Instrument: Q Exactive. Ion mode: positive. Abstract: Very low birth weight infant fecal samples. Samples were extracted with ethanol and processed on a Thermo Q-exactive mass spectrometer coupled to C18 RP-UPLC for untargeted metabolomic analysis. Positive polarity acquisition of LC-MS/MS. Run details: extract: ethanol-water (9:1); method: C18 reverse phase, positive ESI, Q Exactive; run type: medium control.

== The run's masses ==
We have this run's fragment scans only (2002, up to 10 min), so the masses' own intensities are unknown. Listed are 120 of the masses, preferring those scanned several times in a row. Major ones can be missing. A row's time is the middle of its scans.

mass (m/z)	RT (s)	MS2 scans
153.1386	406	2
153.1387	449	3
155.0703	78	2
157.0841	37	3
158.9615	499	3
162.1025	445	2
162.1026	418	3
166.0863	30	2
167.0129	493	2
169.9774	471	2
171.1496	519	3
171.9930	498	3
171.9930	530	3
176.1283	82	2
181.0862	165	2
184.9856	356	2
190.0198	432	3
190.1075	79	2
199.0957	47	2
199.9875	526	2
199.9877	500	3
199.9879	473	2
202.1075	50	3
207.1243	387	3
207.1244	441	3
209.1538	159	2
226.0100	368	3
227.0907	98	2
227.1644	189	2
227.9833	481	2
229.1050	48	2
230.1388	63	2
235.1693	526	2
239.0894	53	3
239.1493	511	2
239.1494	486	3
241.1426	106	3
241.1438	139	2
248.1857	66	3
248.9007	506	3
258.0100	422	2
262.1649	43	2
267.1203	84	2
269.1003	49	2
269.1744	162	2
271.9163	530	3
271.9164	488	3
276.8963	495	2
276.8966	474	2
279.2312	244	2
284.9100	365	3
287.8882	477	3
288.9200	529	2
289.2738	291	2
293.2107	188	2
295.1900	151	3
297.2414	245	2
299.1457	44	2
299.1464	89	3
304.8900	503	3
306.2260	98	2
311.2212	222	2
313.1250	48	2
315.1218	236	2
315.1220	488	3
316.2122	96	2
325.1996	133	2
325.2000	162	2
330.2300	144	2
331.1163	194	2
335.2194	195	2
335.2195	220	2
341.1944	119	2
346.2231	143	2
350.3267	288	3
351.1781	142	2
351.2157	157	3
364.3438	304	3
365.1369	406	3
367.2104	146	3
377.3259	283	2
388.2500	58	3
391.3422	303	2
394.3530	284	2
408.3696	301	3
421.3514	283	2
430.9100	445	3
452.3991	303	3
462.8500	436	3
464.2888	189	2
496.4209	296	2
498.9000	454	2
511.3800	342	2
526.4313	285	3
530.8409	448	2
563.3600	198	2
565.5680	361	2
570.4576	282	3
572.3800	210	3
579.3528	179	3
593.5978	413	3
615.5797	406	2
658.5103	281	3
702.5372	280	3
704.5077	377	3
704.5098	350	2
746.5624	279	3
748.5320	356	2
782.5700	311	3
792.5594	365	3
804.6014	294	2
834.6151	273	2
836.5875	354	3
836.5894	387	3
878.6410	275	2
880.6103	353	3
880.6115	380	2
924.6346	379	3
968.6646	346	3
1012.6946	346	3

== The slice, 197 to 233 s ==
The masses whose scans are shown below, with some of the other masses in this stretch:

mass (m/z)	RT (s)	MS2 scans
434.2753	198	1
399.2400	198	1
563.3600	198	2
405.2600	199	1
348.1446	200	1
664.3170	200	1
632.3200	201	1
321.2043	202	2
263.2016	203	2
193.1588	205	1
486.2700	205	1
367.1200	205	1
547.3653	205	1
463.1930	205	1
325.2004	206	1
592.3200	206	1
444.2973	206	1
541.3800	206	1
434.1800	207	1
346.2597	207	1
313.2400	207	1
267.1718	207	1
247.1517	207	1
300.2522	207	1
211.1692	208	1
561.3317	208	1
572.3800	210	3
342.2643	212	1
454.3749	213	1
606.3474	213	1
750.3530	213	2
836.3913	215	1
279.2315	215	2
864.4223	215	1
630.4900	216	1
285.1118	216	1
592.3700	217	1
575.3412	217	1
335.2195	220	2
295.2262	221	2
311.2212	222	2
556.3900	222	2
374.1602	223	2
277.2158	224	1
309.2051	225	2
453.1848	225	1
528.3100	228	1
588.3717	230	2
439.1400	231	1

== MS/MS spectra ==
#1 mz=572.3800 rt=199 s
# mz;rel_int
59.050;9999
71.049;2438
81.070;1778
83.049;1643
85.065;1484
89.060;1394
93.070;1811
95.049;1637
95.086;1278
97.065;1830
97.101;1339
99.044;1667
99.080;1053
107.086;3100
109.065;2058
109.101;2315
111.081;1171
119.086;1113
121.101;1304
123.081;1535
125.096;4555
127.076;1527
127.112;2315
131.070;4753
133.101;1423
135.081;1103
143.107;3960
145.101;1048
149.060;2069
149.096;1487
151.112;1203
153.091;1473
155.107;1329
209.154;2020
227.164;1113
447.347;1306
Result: Small ions: 145.101 C11H13+, 133.101 C10H13+, 121.101 C9H13+, 119.086 C9H11+, 109.101 C8H13+, 107.086 C8H11+, 97.101 C7H13+, 95.086 C7H11+, 93.070 C7H9+, 89.060 C4H9O2+, 81.070 C6H9+, 59.050 C3H7O+. Formula candidates: C30H54NO9+, score 0.40.

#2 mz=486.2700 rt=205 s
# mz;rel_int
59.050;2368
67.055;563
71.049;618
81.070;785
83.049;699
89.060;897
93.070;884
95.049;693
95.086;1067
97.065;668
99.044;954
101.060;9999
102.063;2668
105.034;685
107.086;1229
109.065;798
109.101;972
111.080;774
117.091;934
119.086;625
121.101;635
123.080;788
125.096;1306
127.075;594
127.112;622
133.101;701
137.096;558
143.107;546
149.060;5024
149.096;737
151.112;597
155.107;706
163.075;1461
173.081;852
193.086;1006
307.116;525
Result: Small ions: 133.101 C10H13+, 121.101 C9H13+, 119.086 C9H11+, 109.101 C8H13+, 107.086 C8H11+, 95.086 C7H11+, 93.070 C7H9+, 89.060 C4H9O2+, 81.070 C6H9+, 67.055 C5H7+, 59.050 C3H7O+. Formula candidates: C24H40NO9+, score 0.36.

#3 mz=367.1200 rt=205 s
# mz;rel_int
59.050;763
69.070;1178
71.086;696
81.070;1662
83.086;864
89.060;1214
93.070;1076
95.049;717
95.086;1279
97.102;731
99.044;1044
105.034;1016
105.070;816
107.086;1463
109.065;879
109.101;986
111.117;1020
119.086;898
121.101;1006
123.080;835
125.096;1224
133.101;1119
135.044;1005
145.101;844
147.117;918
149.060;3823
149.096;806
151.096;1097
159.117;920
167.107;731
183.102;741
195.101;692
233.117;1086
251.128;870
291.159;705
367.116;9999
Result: Small ions: 159.117 C12H15+, 147.117 C11H15+, 145.101 C11H13+, 133.101 C10H13+, 121.101 C9H13+, 119.086 C9H11+, 111.117 C8H15+, 109.101 C8H13+, 107.086 C8H11+, 105.070 C8H9+, 97.102 C7H13+, 95.086 C7H11+, 93.070 C7H9+, 89.060 C4H9O2+, 83.086 C6H11+, 81.070 C6H9+, 71.086 C5H11+, 69.070 C5H9+, 59.050 C3H7O+. Formula candidates: C21H19O6+, score 0.15.

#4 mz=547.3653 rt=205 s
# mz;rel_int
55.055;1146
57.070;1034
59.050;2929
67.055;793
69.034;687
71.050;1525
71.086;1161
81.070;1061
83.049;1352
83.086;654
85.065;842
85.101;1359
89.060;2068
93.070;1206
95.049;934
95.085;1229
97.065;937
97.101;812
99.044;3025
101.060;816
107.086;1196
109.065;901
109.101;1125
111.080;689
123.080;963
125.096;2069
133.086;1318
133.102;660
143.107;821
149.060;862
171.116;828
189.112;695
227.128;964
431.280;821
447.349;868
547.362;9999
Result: Small ions: 171.116 C13H15+, 133.102 C10H13+, 109.101 C8H13+, 107.086 C8H11+, 97.101 C7H13+, 95.085 C7H11+, 93.070 C7H9+, 89.060 C4H9O2+, 85.101 C6H13+, 83.086 C6H11+, 81.070 C6H9+, 71.086 C5H11+, 71.050 C4H7O+, 69.034 C4H5O+, 67.055 C5H7+, 59.050 C3H7O+, 57.070 C4H9+, 55.055 C4H7+. Formula candidates: C32H51O7+, score 0.25.

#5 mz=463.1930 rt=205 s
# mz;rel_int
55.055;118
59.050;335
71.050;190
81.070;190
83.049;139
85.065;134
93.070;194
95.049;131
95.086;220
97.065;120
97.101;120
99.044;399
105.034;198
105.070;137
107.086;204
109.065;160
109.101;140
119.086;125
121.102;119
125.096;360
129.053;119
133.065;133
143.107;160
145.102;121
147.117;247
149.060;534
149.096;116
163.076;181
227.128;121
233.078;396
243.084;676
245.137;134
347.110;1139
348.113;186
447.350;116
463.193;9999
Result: Ion formula probably C22H32NaO9+. A better scan would help confirm this. (p = 0.87).
Peak assignments:
  463.193 = C22H32NaO9+ (precursor)
  347.110 = C16H20NaO7+
  243.084 = C9H16NaO6+
  233.078 = C11H14NaO4+
  227.128 = C12H19O4+
  163.076 = C10H11O2+
  149.096 = C10H13O+
  149.060 = C9H9O2+
  147.117 = C11H15+
  145.102 = C11H13+
  143.107 = C8H15O2+
  133.065 = C9H9O+
  129.053 = C4H10NaO3+
  125.096 = C8H13O+
  121.102 = C9H13+
  119.086 = C9H11+
  109.101 = C8H13+
  109.065 = C7H9O+
  107.086 = C8H11+
  105.070 = C8H9+
  105.034 = C7H5O+
  99.044 = C5H7O2+
  97.101 = C7H13+
  97.065 = C6H9O+
  95.086 = C7H11+
  95.049 = C6H7O+
  93.070 = C7H9+
  85.065 = C5H9O+
  83.049 = C5H7O+
  81.070 = C6H9+
  71.050 = C4H7O+
  59.050 = C3H7O+
  55.055 = C4H7+

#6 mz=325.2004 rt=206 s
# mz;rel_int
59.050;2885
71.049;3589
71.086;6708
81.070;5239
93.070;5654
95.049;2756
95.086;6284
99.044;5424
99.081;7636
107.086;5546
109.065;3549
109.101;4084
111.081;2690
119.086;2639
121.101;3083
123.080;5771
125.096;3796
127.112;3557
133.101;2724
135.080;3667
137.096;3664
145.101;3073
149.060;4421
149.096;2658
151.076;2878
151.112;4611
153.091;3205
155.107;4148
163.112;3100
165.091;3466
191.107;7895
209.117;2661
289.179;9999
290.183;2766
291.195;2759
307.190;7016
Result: A weak lead: FA 18:4;O3, C18H28O5, [M+H]+. (p = 0.57).
Peak assignments:
  307.190 = C18H27O4+ (H2O lost)
  289.179 = C18H25O3+ (2 H2O lost)
  209.117 = C12H17O3+
  191.107 = C12H15O2+
  165.091 = C10H13O2+
  163.112 = C11H15O+
  155.107 = C9H15O2+
  153.091 = C9H13O2+
  151.112 = C10H15O+
  151.076 = C9H11O2+
  149.096 = C10H13O+
  149.060 = C9H9O2+
  145.101 = C11H13+
  137.096 = C9H13O+
  135.080 = C9H11O+
  133.101 = C10H13+
  127.112 = C8H15O+
  125.096 = C8H13O+
  123.080 = C8H11O+
  121.101 = C9H13+
  119.086 = C9H11+
  111.081 = C7H11O+
  109.101 = C8H13+
  109.065 = C7H9O+
  107.086 = C8H11+
  99.081 = C6H11O+
  99.044 = C5H7O2+
  95.086 = C7H11+
  95.049 = C6H7O+
  93.070 = C7H9+
  81.070 = C6H9+
  71.086 = C5H11+
  71.049 = C4H7O+
  59.050 = C3H7O+

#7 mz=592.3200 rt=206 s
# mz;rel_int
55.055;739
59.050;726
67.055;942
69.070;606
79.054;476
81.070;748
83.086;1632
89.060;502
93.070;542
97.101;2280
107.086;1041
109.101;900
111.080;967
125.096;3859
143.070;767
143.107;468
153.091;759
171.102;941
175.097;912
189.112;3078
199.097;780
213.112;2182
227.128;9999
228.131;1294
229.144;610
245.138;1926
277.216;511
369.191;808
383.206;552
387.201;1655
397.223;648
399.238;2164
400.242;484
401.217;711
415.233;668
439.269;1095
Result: Small ions: 109.101 C8H13+, 107.086 C8H11+, 97.101 C7H13+, 93.070 C7H9+, 89.060 C4H9O2+, 83.086 C6H11+, 81.070 C6H9+, 69.070 C5H9+, 67.055 C5H7+, 59.050 C3H7O+, 55.055 C4H7+.

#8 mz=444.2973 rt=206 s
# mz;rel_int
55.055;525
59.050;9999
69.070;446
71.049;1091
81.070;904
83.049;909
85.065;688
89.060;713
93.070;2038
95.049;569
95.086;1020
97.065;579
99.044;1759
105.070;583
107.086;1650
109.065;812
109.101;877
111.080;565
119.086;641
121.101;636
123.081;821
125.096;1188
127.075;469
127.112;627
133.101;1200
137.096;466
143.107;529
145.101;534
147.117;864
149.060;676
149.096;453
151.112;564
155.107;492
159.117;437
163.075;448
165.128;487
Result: Likely formula C23H38O7 ([M+NH4]+, ion C23H42NO7+). A better scan would help confirm this. (p = 0.87).
Peak assignments:
  165.128 = C11H17O+
  163.075 = C10H11O2+
  159.117 = C12H15+
  155.107 = C9H15O2+
  151.112 = C10H15O+
  149.096 = C10H13O+
  149.060 = C9H9O2+
  147.117 = C11H15+
  145.101 = C11H13+
  143.107 = C8H15O2+
  137.096 = C9H13O+
  133.101 = C10H13+
  127.112 = C8H15O+
  127.075 = C7H11O2+
  125.096 = C8H13O+
  123.081 = C8H11O+
  121.101 = C9H13+
  119.086 = C9H11+
  111.080 = C7H11O+
  109.101 = C8H13+
  109.065 = C7H9O+
  107.086 = C8H11+
  105.070 = C8H9+
  99.044 = C5H7O2+
  97.065 = C6H9O+
  95.086 = C7H11+
  95.049 = C6H7O+
  93.070 = C7H9+
  89.060 = C4H9O2+
  85.065 = C5H9O+
  83.049 = C5H7O+
  81.070 = C6H9+
  71.049 = C4H7O+
  69.070 = C5H9+
  59.050 = C3H7O+
  55.055 = C4H7+

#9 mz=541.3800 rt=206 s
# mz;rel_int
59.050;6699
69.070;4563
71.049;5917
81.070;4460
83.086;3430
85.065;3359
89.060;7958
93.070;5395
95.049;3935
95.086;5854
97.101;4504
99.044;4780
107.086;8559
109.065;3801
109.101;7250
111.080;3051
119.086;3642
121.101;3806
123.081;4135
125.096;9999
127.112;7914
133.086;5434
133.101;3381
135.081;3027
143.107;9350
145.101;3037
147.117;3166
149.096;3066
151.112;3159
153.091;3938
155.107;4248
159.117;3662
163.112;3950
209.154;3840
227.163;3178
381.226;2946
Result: Small ions: 159.117 C12H15+, 147.117 C11H15+, 145.101 C11H13+, 133.101 C10H13+, 121.101 C9H13+, 119.086 C9H11+, 109.101 C8H13+, 107.086 C8H11+, 97.101 C7H13+, 95.086 C7H11+, 93.070 C7H9+, 89.060 C4H9O2+, 83.086 C6H11+, 81.070 C6H9+, 69.070 C5H9+, 59.050 C3H7O+.

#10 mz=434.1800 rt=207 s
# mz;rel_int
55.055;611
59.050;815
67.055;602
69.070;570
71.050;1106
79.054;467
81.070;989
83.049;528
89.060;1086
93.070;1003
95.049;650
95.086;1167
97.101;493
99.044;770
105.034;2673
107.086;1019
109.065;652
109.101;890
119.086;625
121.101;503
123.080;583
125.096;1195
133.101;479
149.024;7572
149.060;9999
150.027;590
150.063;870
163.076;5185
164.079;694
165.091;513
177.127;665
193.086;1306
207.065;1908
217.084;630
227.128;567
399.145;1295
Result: Losses from the precursor: H2O + NH3 to 399.145. Formula candidates: C22H28NO8+, score 0.54. The first would be C22H24O8 as [M+NH4]+. If C22H28NO8+: peaks explained: 399.145 C22H23O7+, 227.128 C12H19O4+, 207.065 C11H11O4+, 193.086 C11H13O3+, 177.127 C12H17O+, 165.091 C10H13O2+, 163.076 C10H11O2+, 149.060 C9H9O2+, 149.024 C8H5O3+, 133.101 C10H13+, 125.096 C8H13O+, 123.080 C8H11O+, 121.101 C9H13+, 119.086 C9H11+, 109.101 C8H13+, 109.065 C7H9O+, 107.086 C8H11+, 105.034 C7H5O+, 99.044 C5H7O2+, 97.101 C7H13+, 95.086 C7H11+, 95.049 C6H7O+, 93.070 C7H9+, 89.060 C4H9O2+, 83.049 C5H7O+, 81.070 C6H9+, 79.054 C6H7+, 71.050 C4H7O+, 69.070 C5H9+, 67.055 C5H7+, 59.050 C3H7O+, 55.055 C4H7+.

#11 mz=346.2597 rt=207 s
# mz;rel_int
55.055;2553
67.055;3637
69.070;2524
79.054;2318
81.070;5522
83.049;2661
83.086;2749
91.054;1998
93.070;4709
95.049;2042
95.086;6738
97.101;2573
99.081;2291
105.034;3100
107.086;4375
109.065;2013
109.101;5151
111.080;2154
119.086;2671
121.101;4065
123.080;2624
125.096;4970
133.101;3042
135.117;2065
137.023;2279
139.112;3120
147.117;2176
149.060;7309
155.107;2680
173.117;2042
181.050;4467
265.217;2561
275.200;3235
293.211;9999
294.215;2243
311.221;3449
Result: Likely formula C18H32O5 ([M+NH4]+, ion C18H36NO5+). (p = 0.97).
Peak assignments:
  311.221 = C18H31O4+ (H2O + NH3 lost)
  293.211 = C18H29O3+ (2 H2O + NH3 lost)
  275.200 = C18H27O2+
  265.217 = C17H29O2+
  173.117 = C9H17O3+
  155.107 = C9H15O2+
  149.060 = C9H9O2+
  147.117 = C11H15+
  139.112 = C9H15O+
  137.023 = C7H5O3+
  135.117 = C10H15+
  133.101 = C10H13+
  125.096 = C8H13O+
  123.080 = C8H11O+
  121.101 = C9H13+
  119.086 = C9H11+
  111.080 = C7H11O+
  109.101 = C8H13+
  109.065 = C7H9O+
  107.086 = C8H11+
  105.034 = C7H5O+
  99.081 = C6H11O+
  97.101 = C7H13+
  95.086 = C7H11+
  95.049 = C6H7O+
  93.070 = C7H9+
  91.054 = C7H7+
  83.086 = C6H11+
  83.049 = C5H7O+
  81.070 = C6H9+
  79.054 = C6H7+
  69.070 = C5H9+
  67.055 = C5H7+
  55.055 = C4H7+

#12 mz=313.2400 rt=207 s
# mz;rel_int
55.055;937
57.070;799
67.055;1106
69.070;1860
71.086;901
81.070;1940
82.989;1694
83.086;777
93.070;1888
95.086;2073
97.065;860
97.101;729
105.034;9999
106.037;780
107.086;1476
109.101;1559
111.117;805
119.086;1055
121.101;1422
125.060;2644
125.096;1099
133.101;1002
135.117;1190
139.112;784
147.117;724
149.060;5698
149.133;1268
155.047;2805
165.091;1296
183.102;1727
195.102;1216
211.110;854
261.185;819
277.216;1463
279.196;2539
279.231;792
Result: Small ions: 149.133 C11H17+, 135.117 C10H15+, 121.101 C9H13+, 111.117 C8H15+, 109.101 C8H13+, 107.086 C8H11+, 97.101 C7H13+, 95.086 C7H11+, 93.070 C7H9+, 83.086 C6H11+, 81.070 C6H9+, 71.086 C5H11+, 69.070 C5H9+, 67.055 C5H7+, 57.070 C4H9+, 55.055 C4H7+.

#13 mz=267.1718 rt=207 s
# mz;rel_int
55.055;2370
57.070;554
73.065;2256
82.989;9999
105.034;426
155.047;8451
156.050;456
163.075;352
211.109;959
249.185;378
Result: Likely formula C12H27O4P ([M+H]+, ion C12H28O4P+). (p = 0.93).
Peak assignments:
  211.109 = C8H20O4P+ (C4H8 lost)
  155.047 = C4H12O4P+
  82.989 = H4O3P+
  73.065 = C4H9O+
  57.070 = C4H9+
  55.055 = C4H7+

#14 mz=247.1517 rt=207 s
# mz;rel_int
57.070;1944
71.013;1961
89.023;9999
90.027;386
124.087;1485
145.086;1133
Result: Tentatively dibutyl (s)-malate, CCCCOC(=O)CC(O)C(=O)OCCCC (C12H22O5, [M+H]+). (p = 0.67). Class: Hydroxy acids and derivatives.
Peak assignments:
  145.086 = C7H13O3+
  89.023 = C3H5O3+
  71.013 = C3H3O2+
  57.070 = C4H9+
Chance of each structure for C12H22O5 [M+H]+:
  dibutyl (s)-malate, CCCCOC(=O)CC(O)C(=O)OCCCC (67%)
  not listed (33%)

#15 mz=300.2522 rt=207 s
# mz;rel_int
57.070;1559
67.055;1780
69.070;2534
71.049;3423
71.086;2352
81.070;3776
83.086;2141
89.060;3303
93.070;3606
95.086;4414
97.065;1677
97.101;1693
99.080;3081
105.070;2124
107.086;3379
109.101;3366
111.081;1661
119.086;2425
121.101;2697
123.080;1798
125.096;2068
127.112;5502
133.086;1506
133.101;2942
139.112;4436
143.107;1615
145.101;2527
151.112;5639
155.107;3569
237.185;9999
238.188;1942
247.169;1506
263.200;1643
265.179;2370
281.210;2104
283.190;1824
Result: Ion formula probably C17H34NO3+. (p = 0.61).
Peak assignments:
  237.185 = C15H25O2+
  155.107 = C9H15O2+
  151.112 = C10H15O+
  145.101 = C11H13+
  143.107 = C8H15O2+
  139.112 = C9H15O+
  133.101 = C10H13+
  127.112 = C8H15O+
  125.096 = C8H13O+
  123.080 = C8H11O+
  121.101 = C9H13+
  119.086 = C9H11+
  111.081 = C7H11O+
  109.101 = C8H13+
  107.086 = C8H11+
  105.070 = C8H9+
  99.080 = C6H11O+
  97.101 = C7H13+
  97.065 = C6H9O+
  95.086 = C7H11+
  93.070 = C7H9+
  83.086 = C6H11+
  81.070 = C6H9+
  71.086 = C5H11+
  71.049 = C4H7O+
  69.070 = C5H9+
  67.055 = C5H7+
  57.070 = C4H9+

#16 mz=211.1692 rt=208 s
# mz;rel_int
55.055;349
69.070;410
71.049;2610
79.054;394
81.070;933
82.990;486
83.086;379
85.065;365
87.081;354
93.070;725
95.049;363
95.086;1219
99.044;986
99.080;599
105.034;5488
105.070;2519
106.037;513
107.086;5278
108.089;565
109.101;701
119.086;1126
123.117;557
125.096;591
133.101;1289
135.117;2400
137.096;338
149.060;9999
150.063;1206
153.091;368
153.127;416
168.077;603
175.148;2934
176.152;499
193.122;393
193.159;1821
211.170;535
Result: Likely formula C13H22O2 ([M+H]+, ion C13H23O2+). (p = 0.88).
Peak assignments:
  211.170 = C13H23O2+ (precursor)
  193.159 = C13H21O+ (H2O lost)
  175.148 = C13H19+ (2 H2O lost)
  153.127 = C10H17O+ (C3H6O lost)
  135.117 = C10H15+ (C3H8O2 lost)
  133.101 = C10H13+
  125.096 = C8H13O+ (C5H10O lost)
  123.117 = C9H15+ (C4H8O2 lost)
  109.101 = C8H13+
  107.086 = C8H11+
  105.070 = C8H9+
  99.080 = C6H11O+
  99.044 = C5H7O2+
  95.086 = C7H11+
  93.070 = C7H9+
  81.070 = C6H9+
  71.049 = C4H7O+
  69.070 = C5H9+

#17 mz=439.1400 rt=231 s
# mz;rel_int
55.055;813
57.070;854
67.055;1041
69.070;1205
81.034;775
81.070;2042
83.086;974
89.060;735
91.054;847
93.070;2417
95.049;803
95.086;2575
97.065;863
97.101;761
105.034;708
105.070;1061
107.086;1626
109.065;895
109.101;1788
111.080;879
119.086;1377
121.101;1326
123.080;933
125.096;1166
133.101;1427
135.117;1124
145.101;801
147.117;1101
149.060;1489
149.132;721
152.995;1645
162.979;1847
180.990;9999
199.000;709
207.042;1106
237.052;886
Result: Small ions: 149.132 C11H17+, 147.117 C11H15+, 145.101 C11H13+, 135.117 C10H15+, 133.101 C10H13+, 121.101 C9H13+, 119.086 C9H11+, 109.101 C8H13+, 107.086 C8H11+, 105.070 C8H9+, 97.101 C7H13+, 95.086 C7H11+, 93.070 C7H9+, 91.054 C7H7+, 89.060 C4H9O2+, 83.086 C6H11+, 81.070 C6H9+, 69.070 C5H9+, 67.055 C5H7+, 57.070 C4H9+, 55.055 C4H7+.

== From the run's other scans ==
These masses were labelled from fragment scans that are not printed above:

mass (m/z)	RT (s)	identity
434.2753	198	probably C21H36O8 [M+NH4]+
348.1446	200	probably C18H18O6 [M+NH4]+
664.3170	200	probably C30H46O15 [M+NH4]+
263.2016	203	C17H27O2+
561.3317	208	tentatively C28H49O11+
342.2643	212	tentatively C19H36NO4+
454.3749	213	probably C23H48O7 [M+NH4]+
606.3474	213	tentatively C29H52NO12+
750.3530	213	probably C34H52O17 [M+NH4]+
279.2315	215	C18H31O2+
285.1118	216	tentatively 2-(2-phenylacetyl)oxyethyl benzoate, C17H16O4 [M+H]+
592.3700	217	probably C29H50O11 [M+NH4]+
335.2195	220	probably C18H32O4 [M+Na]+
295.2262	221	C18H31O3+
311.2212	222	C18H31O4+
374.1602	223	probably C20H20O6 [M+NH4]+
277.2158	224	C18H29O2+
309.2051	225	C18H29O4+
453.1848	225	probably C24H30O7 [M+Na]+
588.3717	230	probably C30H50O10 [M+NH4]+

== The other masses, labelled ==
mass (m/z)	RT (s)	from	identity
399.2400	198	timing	probably [M+H-H2O]+ of the molecule that gives 434.2753 (C21H36O8)
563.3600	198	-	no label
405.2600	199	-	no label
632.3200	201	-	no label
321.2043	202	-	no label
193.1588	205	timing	probably [M+H-H2O]+ of the molecule that gives 211.1692 (C13H22O2)
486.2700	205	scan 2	no label
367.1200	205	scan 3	no label
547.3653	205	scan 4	no label
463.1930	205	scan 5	tentatively C22H32NaO9+
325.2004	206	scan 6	tentatively FA 18:4;O3, C18H28O5 [M+H]+
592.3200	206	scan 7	no label
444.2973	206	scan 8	probably C23H38O7 [M+NH4]+
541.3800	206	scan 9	no label
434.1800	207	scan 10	no label
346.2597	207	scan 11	probably C18H32O5 [M+NH4]+
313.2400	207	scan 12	no label
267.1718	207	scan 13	probably C12H27O4P [M+H]+
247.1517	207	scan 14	tentatively dibutyl (s)-malate, C12H22O5 [M+H]+, usually a lab contaminant
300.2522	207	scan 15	tentatively C17H34NO3+
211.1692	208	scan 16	probably C13H22O2 [M+H]+
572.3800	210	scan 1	no label
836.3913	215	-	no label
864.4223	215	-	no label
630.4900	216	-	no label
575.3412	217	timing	probably [M+H]+ of the molecule that gives 592.3700 (C29H50O11)
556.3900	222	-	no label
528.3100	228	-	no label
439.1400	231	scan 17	no label

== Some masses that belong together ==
- At 198 s, 2 masses probably come from one molecule, C21H36O8: 434.2753 [M+NH4]+ and 399.2400 [M+H-H2O]+.
- At 208 s, 2 masses probably come from one molecule, C13H22O2: 211.1692 [M+H]+ and 193.1588 [M+H-H2O]+.
- At 217 s, 2 masses probably come from one molecule, C29H50O11: 592.3700 [M+NH4]+ and 575.3412 [M+H]+.